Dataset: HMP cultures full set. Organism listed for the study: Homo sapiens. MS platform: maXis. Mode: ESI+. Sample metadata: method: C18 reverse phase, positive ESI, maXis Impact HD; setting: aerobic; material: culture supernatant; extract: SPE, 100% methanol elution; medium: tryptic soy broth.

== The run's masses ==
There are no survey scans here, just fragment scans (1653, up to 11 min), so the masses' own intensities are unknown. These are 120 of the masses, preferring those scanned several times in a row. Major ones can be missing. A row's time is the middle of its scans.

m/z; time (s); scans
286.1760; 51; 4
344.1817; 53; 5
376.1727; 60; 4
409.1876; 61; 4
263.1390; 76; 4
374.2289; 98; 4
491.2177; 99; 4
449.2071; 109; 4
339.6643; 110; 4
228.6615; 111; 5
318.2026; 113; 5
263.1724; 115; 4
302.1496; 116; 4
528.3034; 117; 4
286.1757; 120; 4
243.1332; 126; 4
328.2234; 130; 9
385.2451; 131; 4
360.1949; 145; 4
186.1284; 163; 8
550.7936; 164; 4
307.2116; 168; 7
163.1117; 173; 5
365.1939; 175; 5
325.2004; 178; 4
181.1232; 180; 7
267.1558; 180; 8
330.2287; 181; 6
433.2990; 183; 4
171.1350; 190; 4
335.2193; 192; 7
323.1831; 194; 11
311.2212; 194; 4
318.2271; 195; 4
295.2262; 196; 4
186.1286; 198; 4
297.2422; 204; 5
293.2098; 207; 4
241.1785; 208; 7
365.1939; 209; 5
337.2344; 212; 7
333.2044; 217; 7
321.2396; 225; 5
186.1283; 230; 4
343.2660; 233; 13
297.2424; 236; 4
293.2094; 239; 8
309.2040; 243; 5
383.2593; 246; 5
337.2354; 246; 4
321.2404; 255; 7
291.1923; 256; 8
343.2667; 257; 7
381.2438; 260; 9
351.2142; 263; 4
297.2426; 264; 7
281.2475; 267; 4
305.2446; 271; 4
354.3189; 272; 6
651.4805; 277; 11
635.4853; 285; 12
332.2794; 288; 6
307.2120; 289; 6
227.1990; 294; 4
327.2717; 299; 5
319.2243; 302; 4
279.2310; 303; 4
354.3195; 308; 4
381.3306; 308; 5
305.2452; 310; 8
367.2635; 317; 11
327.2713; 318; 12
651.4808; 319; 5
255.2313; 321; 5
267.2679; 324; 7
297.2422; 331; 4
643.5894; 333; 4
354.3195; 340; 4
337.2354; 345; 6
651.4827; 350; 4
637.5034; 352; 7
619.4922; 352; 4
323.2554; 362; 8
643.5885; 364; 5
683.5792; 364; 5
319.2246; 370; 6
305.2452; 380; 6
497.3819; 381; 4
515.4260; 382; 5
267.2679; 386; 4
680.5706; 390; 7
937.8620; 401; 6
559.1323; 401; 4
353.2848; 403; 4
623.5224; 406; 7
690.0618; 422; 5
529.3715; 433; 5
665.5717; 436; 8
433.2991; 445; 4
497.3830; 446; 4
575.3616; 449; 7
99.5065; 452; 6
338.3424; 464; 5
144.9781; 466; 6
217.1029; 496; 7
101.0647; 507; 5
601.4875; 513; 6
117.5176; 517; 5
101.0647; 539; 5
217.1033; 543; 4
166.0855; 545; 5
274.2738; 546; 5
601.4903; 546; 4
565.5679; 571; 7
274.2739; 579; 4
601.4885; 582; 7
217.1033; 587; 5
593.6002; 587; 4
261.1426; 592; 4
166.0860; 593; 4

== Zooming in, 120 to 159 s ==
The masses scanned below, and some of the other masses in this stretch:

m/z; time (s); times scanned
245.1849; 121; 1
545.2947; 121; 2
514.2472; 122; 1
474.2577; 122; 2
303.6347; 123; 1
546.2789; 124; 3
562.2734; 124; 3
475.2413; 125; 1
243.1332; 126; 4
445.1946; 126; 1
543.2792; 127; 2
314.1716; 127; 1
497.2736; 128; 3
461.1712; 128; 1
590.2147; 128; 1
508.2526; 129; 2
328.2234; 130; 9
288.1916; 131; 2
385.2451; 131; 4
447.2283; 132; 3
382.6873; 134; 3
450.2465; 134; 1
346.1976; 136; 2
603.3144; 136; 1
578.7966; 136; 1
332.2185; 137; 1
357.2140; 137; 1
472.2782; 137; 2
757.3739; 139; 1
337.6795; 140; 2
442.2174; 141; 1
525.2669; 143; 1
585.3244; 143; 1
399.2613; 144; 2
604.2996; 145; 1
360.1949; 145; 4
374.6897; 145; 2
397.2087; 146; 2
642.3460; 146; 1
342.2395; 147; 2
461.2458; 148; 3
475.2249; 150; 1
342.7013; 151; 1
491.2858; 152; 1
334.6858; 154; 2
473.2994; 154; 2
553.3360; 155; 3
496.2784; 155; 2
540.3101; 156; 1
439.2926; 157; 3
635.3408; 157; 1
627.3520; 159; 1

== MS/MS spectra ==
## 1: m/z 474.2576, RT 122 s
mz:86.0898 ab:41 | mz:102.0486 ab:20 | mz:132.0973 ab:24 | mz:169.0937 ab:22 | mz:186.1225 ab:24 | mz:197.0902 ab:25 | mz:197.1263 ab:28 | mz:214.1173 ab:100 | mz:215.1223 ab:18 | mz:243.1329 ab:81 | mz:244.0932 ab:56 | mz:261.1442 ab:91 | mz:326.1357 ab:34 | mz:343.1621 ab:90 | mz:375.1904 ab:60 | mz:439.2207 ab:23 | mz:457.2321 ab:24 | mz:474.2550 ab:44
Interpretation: C20H36N5O8+; most likely C20H35N5O8 as [M+H]+. No structure assigned.
Peaks:
  m/z 186.1225 C8H16N3O2+
  m/z 197.1263 C8H15N5O+•
  m/z 214.1173 C9H16N3O3+
  m/z 243.1329 C11H19N2O4+
  m/z 244.0932 C9H14N3O5+
  m/z 261.1442 C11H21N2O5+
  m/z 439.2207 C20H31N4O7+ (loss of H2O + NH3)
  m/z 474.2550 C20H36N5O8+ precursor

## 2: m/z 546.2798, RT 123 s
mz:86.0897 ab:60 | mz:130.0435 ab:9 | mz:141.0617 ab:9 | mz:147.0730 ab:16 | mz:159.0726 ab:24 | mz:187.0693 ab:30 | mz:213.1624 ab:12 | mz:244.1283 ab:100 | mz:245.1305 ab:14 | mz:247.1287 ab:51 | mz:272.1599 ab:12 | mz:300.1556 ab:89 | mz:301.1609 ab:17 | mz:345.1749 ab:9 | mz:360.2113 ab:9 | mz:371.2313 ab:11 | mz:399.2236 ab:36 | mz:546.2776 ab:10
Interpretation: C23H40N5O10+; most likely C23H39N5O10 as [M+H]+. No structure assigned.
Peaks:
  m/z 187.0693 C5H9N5O3+•
  m/z 213.1624 C16H21+
  m/z 244.1283 C10H18N3O4+
  m/z 247.1287 C10H19N2O5+
  m/z 272.1599 C12H22N3O4+
  m/z 300.1556 C13H22N3O5+
  m/z 360.2113 C16H30N3O6+ (loss of C7H10N2O4)
  m/z 371.2313 C22H31N2O3+
  m/z 546.2776 C23H40N5O10+ precursor

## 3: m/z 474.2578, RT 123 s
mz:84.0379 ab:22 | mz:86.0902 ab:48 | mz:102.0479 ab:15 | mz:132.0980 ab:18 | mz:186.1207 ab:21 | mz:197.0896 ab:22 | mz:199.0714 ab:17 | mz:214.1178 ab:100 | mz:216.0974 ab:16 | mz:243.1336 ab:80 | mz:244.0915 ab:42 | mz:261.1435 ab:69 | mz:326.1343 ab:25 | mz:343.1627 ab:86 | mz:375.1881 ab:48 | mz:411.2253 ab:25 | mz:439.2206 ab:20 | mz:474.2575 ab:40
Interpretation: C20H36N5O8+; most likely C20H35N5O8 as [M+H]+. No structure assigned.
Peaks:
  m/z 199.0714 C8H11N2O4+
  m/z 214.1178 C9H16N3O3+
  m/z 216.0974 C8H14N3O4+
  m/z 243.1336 C11H19N2O4+
  m/z 244.0915 C9H14N3O5+
  m/z 261.1435 C11H21N2O5+
  m/z 326.1343 C14H20N3O6+ (loss of C6H16N2O2)
  m/z 375.1881 C15H27N4O7+ (loss of C5H9NO)
  m/z 411.2253 C19H31N4O6+ (loss of CH5NO2)
  m/z 439.2206 C20H31N4O7+ (loss of H2O + NH3)
  m/z 474.2575 C20H36N5O8+ precursor

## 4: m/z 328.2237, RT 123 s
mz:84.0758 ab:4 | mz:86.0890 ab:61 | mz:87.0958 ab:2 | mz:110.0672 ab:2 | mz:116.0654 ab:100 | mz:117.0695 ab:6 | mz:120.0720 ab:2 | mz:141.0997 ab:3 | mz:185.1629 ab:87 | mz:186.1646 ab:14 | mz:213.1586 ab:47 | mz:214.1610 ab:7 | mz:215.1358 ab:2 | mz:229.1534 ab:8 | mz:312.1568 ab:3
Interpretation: Ion formula C16H30N3O4+; adduct and structure open. This scan alone may not settle the call. Much of the strong signal is not assigned to this ion.

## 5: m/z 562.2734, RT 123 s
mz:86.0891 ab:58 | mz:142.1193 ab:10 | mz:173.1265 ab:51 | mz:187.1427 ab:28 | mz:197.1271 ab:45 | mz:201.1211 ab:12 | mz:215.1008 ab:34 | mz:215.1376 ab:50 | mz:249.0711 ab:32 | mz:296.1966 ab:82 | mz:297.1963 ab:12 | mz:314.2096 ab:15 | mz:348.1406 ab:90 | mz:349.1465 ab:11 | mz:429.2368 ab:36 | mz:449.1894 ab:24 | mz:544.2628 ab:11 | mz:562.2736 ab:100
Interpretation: C23H40N5O11+; most likely C23H39N5O11 as [M+H]+. No structure assigned. Likely class: Carboxylic acids and derivatives.
Peaks:
  m/z 187.1427 C9H19N2O2+
  m/z 197.1271 C10H17N2O2+
  m/z 215.1376 C10H19N2O3+
  m/z 296.1966 C15H26N3O3+
  m/z 297.1963 C19H25N2O+
  m/z 314.2096 C20H28NO2+
  m/z 348.1406 C13H22N3O8+
  m/z 544.2628 C23H38N5O10+ (loss of H2O)
  m/z 562.2736 C23H40N5O11+ precursor

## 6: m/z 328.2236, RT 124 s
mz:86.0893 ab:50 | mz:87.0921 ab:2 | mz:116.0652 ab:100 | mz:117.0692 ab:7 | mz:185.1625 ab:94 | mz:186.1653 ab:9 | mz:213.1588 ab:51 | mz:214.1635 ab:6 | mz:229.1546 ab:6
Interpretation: Ion formula C16H30N3O4+; adduct and structure open. This scan alone may not settle the call. Much of the strong signal is not assigned to this ion.

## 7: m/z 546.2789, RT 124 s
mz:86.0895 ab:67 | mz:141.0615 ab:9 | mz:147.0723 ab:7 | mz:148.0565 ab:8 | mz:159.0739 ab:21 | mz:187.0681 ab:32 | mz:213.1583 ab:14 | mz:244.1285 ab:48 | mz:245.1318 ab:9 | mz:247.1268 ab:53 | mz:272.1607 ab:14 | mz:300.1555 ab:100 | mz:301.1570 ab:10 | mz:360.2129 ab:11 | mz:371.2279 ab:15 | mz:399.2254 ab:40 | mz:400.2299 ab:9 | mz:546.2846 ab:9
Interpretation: C23H40N5O10+; most likely C23H39N5O10 as [M+H]+. No structure assigned. This scan alone may not settle the call.
Peaks:
  m/z 213.1583 C11H21N2O2+
  m/z 244.1285 C10H18N3O4+
  m/z 272.1607 C12H22N3O4+
  m/z 300.1555 C13H22N3O5+
  m/z 360.2129 C16H30N3O6+ (loss of C7H10N2O4)

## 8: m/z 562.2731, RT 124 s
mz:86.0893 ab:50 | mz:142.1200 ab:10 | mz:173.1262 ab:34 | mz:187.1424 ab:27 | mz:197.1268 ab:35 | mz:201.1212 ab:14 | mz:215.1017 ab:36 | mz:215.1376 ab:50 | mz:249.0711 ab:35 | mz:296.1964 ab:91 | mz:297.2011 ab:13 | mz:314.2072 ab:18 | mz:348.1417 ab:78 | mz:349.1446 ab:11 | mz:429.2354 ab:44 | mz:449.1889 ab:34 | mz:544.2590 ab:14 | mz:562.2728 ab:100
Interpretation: C23H40N5O11+; most likely C23H39N5O11 as [M+H]+. No structure assigned.
Peaks:
  m/z 215.1017 C9H15N2O4+
  m/z 215.1376 C10H19N2O3+
  m/z 296.1964 C15H26N3O3+
  m/z 314.2072 C15H28N3O4+
  m/z 348.1417 C13H22N3O8+
  m/z 544.2590 C23H38N5O10+ (loss of H2O)
  m/z 562.2728 C23H40N5O11+ precursor

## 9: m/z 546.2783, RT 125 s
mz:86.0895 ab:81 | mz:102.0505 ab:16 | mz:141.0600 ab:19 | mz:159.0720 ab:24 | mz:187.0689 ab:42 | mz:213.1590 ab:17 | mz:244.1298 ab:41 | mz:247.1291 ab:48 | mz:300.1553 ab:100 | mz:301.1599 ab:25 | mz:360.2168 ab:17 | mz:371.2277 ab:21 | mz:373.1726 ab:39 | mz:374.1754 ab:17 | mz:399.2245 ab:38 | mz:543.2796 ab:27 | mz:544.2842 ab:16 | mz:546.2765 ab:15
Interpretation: C23H40N5O10+; most likely C23H39N5O10 as [M+H]+. No structure assigned. This scan alone may not settle the call.
Peaks:
  m/z 187.0689 C5H9N5O3+•
  m/z 213.1590 C11H21N2O2+
  m/z 247.1291 C10H19N2O5+
  m/z 300.1553 C13H22N3O5+
  m/z 360.2168 C21H30NO4+ (loss of C2H10N4O6)
  m/z 399.2245 C18H31N4O6+ (loss of C5H9NO4)
  m/z 546.2765 C23H40N5O10+ precursor

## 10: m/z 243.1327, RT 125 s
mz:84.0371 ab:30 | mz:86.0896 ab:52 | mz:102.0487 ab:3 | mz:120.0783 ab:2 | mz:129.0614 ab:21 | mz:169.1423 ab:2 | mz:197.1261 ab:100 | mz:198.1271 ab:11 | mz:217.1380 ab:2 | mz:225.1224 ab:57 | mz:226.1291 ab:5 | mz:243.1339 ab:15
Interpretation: Ion formula C11H19N2O4+; adduct and structure open. This scan alone may not settle the call.

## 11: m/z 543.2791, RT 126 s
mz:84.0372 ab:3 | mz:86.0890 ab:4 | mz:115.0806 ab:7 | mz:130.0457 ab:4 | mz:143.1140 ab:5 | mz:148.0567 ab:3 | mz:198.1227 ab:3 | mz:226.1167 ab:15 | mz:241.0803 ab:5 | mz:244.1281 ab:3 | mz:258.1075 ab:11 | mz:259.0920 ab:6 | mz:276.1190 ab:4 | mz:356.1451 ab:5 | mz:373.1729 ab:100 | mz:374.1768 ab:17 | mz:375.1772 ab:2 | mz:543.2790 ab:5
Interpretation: C23H39N6O9+; most likely C23H38N6O9 as [M+H]+. No structure assigned.
Possible structures for C23H38N6O9 [M+H]+ (probability):
  CCC(C)C(NC(=O)CN)C(=O)N1CCCC1C(=O)NC(CCC(N)=O)C(=O)NC(CCC(=O)O)C(=O)O (in silico), p=0.12
  CC(C)CC(NC(=O)CN)C(=O)N1CCCC1C(=O)NC(CCC(N)=O)C(=O)NC(CCC(=O)O)C(=O)O (in silico), p=0.09
  not listed, p=0.79
Peaks:
  m/z 241.0803 C10H13N2O5+
  m/z 258.1075 C10H16N3O5+
  m/z 356.1451 C15H22N3O7+ (loss of C8H17N3O2)
  m/z 543.2790 C23H39N6O9+ precursor

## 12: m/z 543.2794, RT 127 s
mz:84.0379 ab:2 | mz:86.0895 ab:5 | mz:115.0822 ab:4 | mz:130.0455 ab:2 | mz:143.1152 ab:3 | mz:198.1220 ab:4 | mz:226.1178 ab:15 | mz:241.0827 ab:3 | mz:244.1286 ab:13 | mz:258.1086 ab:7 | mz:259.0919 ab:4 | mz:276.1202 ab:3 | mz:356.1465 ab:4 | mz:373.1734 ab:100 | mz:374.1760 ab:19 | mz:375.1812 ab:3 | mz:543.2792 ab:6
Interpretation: C23H39N6O9+; most likely C23H38N6O9 as [M+H]+. No structure assigned.
Possible structures for C23H38N6O9 [M+H]+ (probability):
  CCC(C)C(NC(=O)CN)C(=O)N1CCCC1C(=O)NC(CCC(N)=O)C(=O)NC(CCC(=O)O)C(=O)O (in silico), p=0.12
  CC(C)CC(NC(=O)CN)C(=O)N1CCCC1C(=O)NC(CCC(N)=O)C(=O)NC(CCC(=O)O)C(=O)O (in silico), p=0.09
  not listed, p=0.79
Peaks:
  m/z 226.1178 C10H16N3O3+
  m/z 244.1286 C10H18N3O4+
  m/z 258.1086 C10H16N3O5+
  m/z 543.2792 C23H39N6O9+ precursor

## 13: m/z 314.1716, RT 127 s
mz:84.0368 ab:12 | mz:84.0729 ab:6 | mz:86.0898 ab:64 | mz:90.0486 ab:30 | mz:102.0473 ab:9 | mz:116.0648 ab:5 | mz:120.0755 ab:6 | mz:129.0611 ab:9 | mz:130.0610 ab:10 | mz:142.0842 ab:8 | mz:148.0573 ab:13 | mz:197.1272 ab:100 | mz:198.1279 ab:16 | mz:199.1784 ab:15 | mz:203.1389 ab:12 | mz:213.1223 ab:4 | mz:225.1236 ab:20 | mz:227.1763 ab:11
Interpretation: C14H24N3O5+; most likely C14H23N3O5 as [M+H]+. No structure assigned.
Possible structures (probability):
  CCC(C)C(NC(=O)C1CCC(=O)N1)C(=O)NC(C)C(=O)O as [M+H]+ (in silico), p=0.06
  Glu-Ile-Ala, CCC(C)C(NC(=O)C(N)CCC(=O)O)C(=O)NC(C)C(=O)O as [M+H-H2O]+, p=0.04
  not listed, p=0.90
Peaks:
  m/z 120.0755 C3H10N3O2+ (loss of C11H14O3)
  m/z 130.0610 C4H8N3O2+ (loss of C10H16O3)
  m/z 197.1272 C10H17N2O2+ (loss of C4H7NO3)
  m/z 199.1784 C11H23N2O+ (loss of C3HNO4)
  m/z 203.1389 C9H19N2O3+ (loss of C5H5NO2)
  m/z 225.1236 C11H17N2O3+ (loss of C3H7NO2)
  m/z 227.1763 C12H23N2O2+ (loss of C2HNO3)

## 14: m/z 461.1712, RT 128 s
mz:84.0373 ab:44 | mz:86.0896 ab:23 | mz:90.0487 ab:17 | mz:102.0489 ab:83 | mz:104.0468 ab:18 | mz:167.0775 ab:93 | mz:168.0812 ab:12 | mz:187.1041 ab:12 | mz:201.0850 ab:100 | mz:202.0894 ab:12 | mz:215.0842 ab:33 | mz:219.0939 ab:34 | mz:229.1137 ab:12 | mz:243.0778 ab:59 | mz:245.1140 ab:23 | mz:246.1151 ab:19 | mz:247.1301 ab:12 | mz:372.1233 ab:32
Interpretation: C18H29N4O8S+; most likely C18H28N4O8S as [M+H]+. No structure assigned.
Possible structures for C18H28N4O8S [M+H]+ (probability):
  CSCCC(NC(=O)C1CCC(=O)N1)C(=O)NC(CCC(=O)O)C(=O)NC(C)C(=O)O (in silico), p=0.21
  not listed, p=0.79
Peaks:
  m/z 201.0850 C8H13N2O4+
  m/z 219.0939 C12H15N2S+
  m/z 229.1137 C5H17N4O6+
  m/z 243.0778 C10H15N2O3S+
  m/z 245.1140 C10H17N2O5+
  m/z 246.1151 C11H20NO3S+
  m/z 247.1301 C13H17N3O2+•
  m/z 372.1233 C15H22N3O6S+ (loss of C3H7NO2)

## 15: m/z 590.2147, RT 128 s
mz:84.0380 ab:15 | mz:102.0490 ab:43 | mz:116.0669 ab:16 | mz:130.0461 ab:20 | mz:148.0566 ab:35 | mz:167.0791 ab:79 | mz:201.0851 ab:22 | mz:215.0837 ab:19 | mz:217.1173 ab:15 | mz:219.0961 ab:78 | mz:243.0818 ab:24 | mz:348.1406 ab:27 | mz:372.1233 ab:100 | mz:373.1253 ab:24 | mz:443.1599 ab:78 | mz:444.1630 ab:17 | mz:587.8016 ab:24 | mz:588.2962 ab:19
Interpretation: C23H36N5O11S+; most likely C23H35N5O11S as [M+H]+. No structure assigned.
Possible structures for C23H35N5O11S [M+H]+ (probability):
  CSCCC(NC(=O)C1CCC(=O)N1)C(=O)NC(CCC(=O)O)C(=O)NC(C)C(=O)NC(CCC(=O)O)C(=O)O (in silico), p=0.21
  not listed, p=0.79
Peaks:
  m/z 217.1173 C9H17N2O4+

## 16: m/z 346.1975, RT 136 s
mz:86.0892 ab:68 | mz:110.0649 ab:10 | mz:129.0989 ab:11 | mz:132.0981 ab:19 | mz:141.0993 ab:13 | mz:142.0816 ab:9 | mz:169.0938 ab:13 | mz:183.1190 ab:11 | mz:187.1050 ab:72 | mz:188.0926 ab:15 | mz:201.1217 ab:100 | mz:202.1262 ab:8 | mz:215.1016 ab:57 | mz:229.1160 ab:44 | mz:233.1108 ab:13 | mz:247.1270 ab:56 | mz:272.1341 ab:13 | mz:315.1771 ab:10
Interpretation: Ion formula probably C15H28N3O6+.
Possible structures for C15H27N3O6 [M+H]+ (probability):
  Leu-Asp-Val, CC(C)CC(N)C(=O)NC(CC(=O)O)C(=O)NC(C(=O)O)C(C)C, p=0.20
  Val-Asp-Leu, CC(C)CC(NC(=O)C(CC(=O)O)NC(=O)C(N)C(C)C)C(=O)O, p=0.10
  Val-Asp-Ile, CCC(C)C(NC(=O)C(CC(=O)O)NC(=O)C(N)C(C)C)C(=O)O, p=0.08
  not listed, p=0.62
Peaks:
  m/z 188.0926 C8H14NO4+ (loss of C7H14N2O2)
  m/z 201.1217 C9H17N2O3+ (loss of C6H11NO3)
  m/z 215.1016 C9H15N2O4+ (loss of C6H13NO2)
  m/z 229.1160 C10H17N2O4+ (loss of C5H11NO2)
  m/z 233.1108 C9H17N2O5+ (loss of C6H11NO)
  m/z 247.1270 C10H19N2O5+ (loss of C5H9NO)
  m/z 272.1341 C12H20N2O5+•

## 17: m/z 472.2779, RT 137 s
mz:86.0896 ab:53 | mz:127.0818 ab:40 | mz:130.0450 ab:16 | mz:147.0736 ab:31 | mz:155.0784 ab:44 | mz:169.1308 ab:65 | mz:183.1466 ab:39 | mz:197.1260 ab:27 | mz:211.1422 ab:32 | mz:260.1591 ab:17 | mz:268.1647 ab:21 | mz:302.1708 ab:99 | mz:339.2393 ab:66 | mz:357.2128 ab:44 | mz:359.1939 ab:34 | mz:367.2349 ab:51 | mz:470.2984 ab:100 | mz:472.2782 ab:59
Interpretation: C21H38N5O7+; most likely C21H37N5O7 as [M+H]+. No structure assigned. Likely class: Polypeptides.
Peaks:
  m/z 197.1260 C8H15N5O+•
  m/z 260.1591 C11H22N3O4+
  m/z 268.1647 C13H22N3O3+
  m/z 302.1708 C13H24N3O5+ (loss of C8H14N2O2)
  m/z 357.2128 C16H29N4O5+ (loss of C5H9NO2)
  m/z 367.2349 C18H31N4O4+ (loss of C3H7NO3)
  m/z 472.2782 C21H38N5O7+ precursor

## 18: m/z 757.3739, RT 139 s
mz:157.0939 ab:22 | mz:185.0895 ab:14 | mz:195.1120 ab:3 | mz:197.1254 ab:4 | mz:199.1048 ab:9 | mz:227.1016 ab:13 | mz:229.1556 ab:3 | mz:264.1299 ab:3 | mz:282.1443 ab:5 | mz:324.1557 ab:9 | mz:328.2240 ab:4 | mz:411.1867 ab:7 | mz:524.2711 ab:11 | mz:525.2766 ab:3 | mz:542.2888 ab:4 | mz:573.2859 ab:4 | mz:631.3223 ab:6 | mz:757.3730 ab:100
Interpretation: C32H53N8O13+; most likely C32H52N8O13 as [M+H]+. No structure assigned.
Peaks:
  m/z 195.1120 C10H15N2O2+
  m/z 229.1556 C11H21N2O3+
  m/z 264.1299 C8H18N5O5+
  m/z 757.3730 C32H53N8O13+ precursor

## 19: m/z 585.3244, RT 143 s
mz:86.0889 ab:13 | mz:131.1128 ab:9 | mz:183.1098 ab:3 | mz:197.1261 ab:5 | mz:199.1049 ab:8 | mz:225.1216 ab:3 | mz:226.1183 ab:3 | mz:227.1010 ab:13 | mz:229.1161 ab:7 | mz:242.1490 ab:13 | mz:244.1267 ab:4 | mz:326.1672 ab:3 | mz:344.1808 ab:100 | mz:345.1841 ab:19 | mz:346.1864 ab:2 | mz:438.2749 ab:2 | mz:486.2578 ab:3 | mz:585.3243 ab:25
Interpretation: C26H45N6O9+; most likely C26H44N6O9 as [M+H]+. No structure assigned.
Peaks:
  m/z 227.1010 C10H15N2O4+
  m/z 242.1490 C11H20N3O3+
  m/z 344.1808 C15H26N3O6+
  m/z 585.3243 C26H45N6O9+ precursor

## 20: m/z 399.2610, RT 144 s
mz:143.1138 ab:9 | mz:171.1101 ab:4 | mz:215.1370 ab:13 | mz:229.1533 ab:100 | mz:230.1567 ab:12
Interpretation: C19H35N4O5+; most likely C19H34N4O5 as [M+H]+. No structure assigned. Likely class: Polypeptides.
Possible structures for C19H34N4O5 [M+H]+ (probability):
  CCC(C)C(NC(=O)C1CCCN1C(=O)C(NC(=O)C(C)N)C(C)C)C(=O)O, p=0.10
  not listed, p=0.90
Peaks:
  m/z 215.1370 C10H19N2O3+ (loss of C9H16N2O2)
  m/z 229.1533 C11H21N2O3+ (loss of C8H14N2O2)

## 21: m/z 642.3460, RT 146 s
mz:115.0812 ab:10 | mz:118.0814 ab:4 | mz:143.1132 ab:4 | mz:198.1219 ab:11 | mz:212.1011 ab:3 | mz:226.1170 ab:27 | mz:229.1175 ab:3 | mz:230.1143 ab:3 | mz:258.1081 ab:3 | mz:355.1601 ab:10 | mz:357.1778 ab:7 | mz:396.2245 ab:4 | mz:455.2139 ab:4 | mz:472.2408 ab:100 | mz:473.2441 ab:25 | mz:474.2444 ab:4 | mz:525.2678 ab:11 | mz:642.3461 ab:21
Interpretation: C28H48N7O10+; most likely C28H47N7O10 as [M+H]+. No structure assigned.
Peaks:
  m/z 226.1170 C10H16N3O3+
  m/z 642.3461 C28H48N7O10+ precursor

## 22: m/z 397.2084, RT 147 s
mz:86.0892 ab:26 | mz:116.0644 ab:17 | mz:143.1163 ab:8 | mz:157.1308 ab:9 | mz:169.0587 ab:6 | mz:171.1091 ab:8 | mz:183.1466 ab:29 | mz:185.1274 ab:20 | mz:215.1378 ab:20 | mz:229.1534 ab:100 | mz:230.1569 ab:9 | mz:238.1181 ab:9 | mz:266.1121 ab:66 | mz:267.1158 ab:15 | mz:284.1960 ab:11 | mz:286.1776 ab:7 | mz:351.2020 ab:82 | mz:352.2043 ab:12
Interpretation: C18H29N4O6+; most likely C18H28N4O6 as [M+H]+. No structure assigned. Likely class: Polypeptides.
Possible structures for C18H28N4O6 [M+H]+ (probability):
  CCC(C)C(NC(=O)C1CCCN1C(=O)CNC(=O)C1CCC(=O)N1)C(=O)O (in silico), p=0.18
  CC(C)CC(NC(=O)C1CCCN1C(=O)CNC(=O)C1CCC(=O)N1)C(=O)O (in silico), p=0.05
  not listed, p=0.77
Peaks:
  m/z 143.1163 C7H15N2O+
  m/z 185.1274 C9H17N2O2+
  m/z 215.1378 C10H19N2O3+ (loss of C8H10N2O3)
  m/z 229.1534 C11H21N2O3+ (loss of C7H8N2O3)
  m/z 238.1181 C11H16N3O3+ (loss of C7H13NO3)
  m/z 266.1121 C12H16N3O4+ (loss of C6H13NO2)
  m/z 284.1960 C14H26N3O3+ (loss of C4H3NO3)
  m/z 351.2020 C17H27N4O4+ (loss of CH2O2)

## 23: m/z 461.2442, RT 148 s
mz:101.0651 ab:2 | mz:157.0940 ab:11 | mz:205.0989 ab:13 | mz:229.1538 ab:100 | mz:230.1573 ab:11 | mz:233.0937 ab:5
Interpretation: Ion formula C20H37N4O6S+; adduct and structure open. Likely class: Carboxylic acids and derivatives.
Peaks:
  m/z 205.0989 C8H17N2O2S+
  m/z 229.1538 C11H21N2O3+

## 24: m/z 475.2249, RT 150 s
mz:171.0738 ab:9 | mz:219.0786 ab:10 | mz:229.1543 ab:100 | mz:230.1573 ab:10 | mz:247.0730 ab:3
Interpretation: Ion formula C20H35N4O7S+; adduct and structure open.
Peaks:
  m/z 229.1543 C11H21N2O3+

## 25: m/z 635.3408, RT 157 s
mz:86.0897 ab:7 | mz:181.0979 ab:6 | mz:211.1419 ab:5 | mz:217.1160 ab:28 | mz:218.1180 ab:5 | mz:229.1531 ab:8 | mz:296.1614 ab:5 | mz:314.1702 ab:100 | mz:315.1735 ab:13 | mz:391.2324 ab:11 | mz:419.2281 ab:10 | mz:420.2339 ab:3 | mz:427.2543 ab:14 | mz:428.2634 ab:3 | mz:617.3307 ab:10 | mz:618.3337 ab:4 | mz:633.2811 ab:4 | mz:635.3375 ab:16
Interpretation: C30H47N6O9+; most likely C30H46N6O9 as [M+H]+. No structure assigned.
Peaks:
  m/z 181.0979 C9H13N2O2+
  m/z 229.1531 C11H21N2O3+
  m/z 314.1702 C14H24N3O5+
  m/z 427.2543 C20H35N4O6+
  m/z 617.3307 C30H45N6O8+ (loss of H2O)
  m/z 635.3375 C30H47N6O9+ precursor

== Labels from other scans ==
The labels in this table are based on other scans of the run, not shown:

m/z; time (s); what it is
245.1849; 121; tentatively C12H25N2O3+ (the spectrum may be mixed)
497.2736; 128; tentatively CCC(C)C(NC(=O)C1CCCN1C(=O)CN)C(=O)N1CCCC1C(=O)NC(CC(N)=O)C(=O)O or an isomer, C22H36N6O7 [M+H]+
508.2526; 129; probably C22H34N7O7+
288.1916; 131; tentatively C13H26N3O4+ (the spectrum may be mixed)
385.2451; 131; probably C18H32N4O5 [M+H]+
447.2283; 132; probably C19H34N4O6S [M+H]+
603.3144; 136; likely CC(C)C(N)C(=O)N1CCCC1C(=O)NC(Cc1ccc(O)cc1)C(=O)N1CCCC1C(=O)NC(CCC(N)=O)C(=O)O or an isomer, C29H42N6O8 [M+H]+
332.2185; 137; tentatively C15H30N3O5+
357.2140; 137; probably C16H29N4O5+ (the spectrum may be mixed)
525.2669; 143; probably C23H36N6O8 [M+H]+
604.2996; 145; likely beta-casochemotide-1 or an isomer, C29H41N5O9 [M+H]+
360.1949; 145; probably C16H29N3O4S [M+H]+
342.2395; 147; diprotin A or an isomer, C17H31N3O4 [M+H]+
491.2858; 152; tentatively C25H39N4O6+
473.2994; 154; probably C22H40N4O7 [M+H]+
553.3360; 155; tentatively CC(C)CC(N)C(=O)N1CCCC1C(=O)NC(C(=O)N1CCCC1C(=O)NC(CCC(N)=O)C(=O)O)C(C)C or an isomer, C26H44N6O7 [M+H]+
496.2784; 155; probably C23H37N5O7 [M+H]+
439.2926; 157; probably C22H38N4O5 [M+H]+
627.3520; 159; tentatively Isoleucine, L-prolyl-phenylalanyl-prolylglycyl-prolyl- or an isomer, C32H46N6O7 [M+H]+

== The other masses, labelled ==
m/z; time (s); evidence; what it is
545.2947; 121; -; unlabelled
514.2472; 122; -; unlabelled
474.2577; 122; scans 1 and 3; probably C20H35N5O8 [M+H]+
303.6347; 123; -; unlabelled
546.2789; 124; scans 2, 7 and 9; probably C23H39N5O10 [M+H]+
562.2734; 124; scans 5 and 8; probably C23H39N5O11 [M+H]+
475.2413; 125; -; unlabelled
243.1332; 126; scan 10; probably C11H19N2O4+
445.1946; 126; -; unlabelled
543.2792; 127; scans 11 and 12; probably C23H38N6O9 [M+H]+
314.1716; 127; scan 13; probably C14H23N3O5 [M+H]+
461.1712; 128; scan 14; probably C18H28N4O8S [M+H]+
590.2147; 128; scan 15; probably C23H35N5O11S [M+H]+
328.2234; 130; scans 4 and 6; probably C16H30N3O4+ (the spectrum may be mixed)
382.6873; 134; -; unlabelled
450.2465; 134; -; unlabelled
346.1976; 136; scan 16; tentatively C15H28N3O6+
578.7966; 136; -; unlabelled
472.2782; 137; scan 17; probably C21H37N5O7 [M+H]+
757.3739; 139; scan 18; probably C32H52N8O13 [M+H]+
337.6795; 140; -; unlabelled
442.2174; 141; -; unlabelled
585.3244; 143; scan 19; probably C26H44N6O9 [M+H]+
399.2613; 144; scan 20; probably C19H34N4O5 [M+H]+
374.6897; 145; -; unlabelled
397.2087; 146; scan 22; probably C18H28N4O6 [M+H]+
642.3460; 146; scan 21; probably C28H47N7O10 [M+H]+
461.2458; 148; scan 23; C20H37N4O6S+
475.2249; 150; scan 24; C20H35N4O7S+
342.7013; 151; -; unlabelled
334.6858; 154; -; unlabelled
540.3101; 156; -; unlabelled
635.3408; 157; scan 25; probably C30H46N6O9 [M+H]+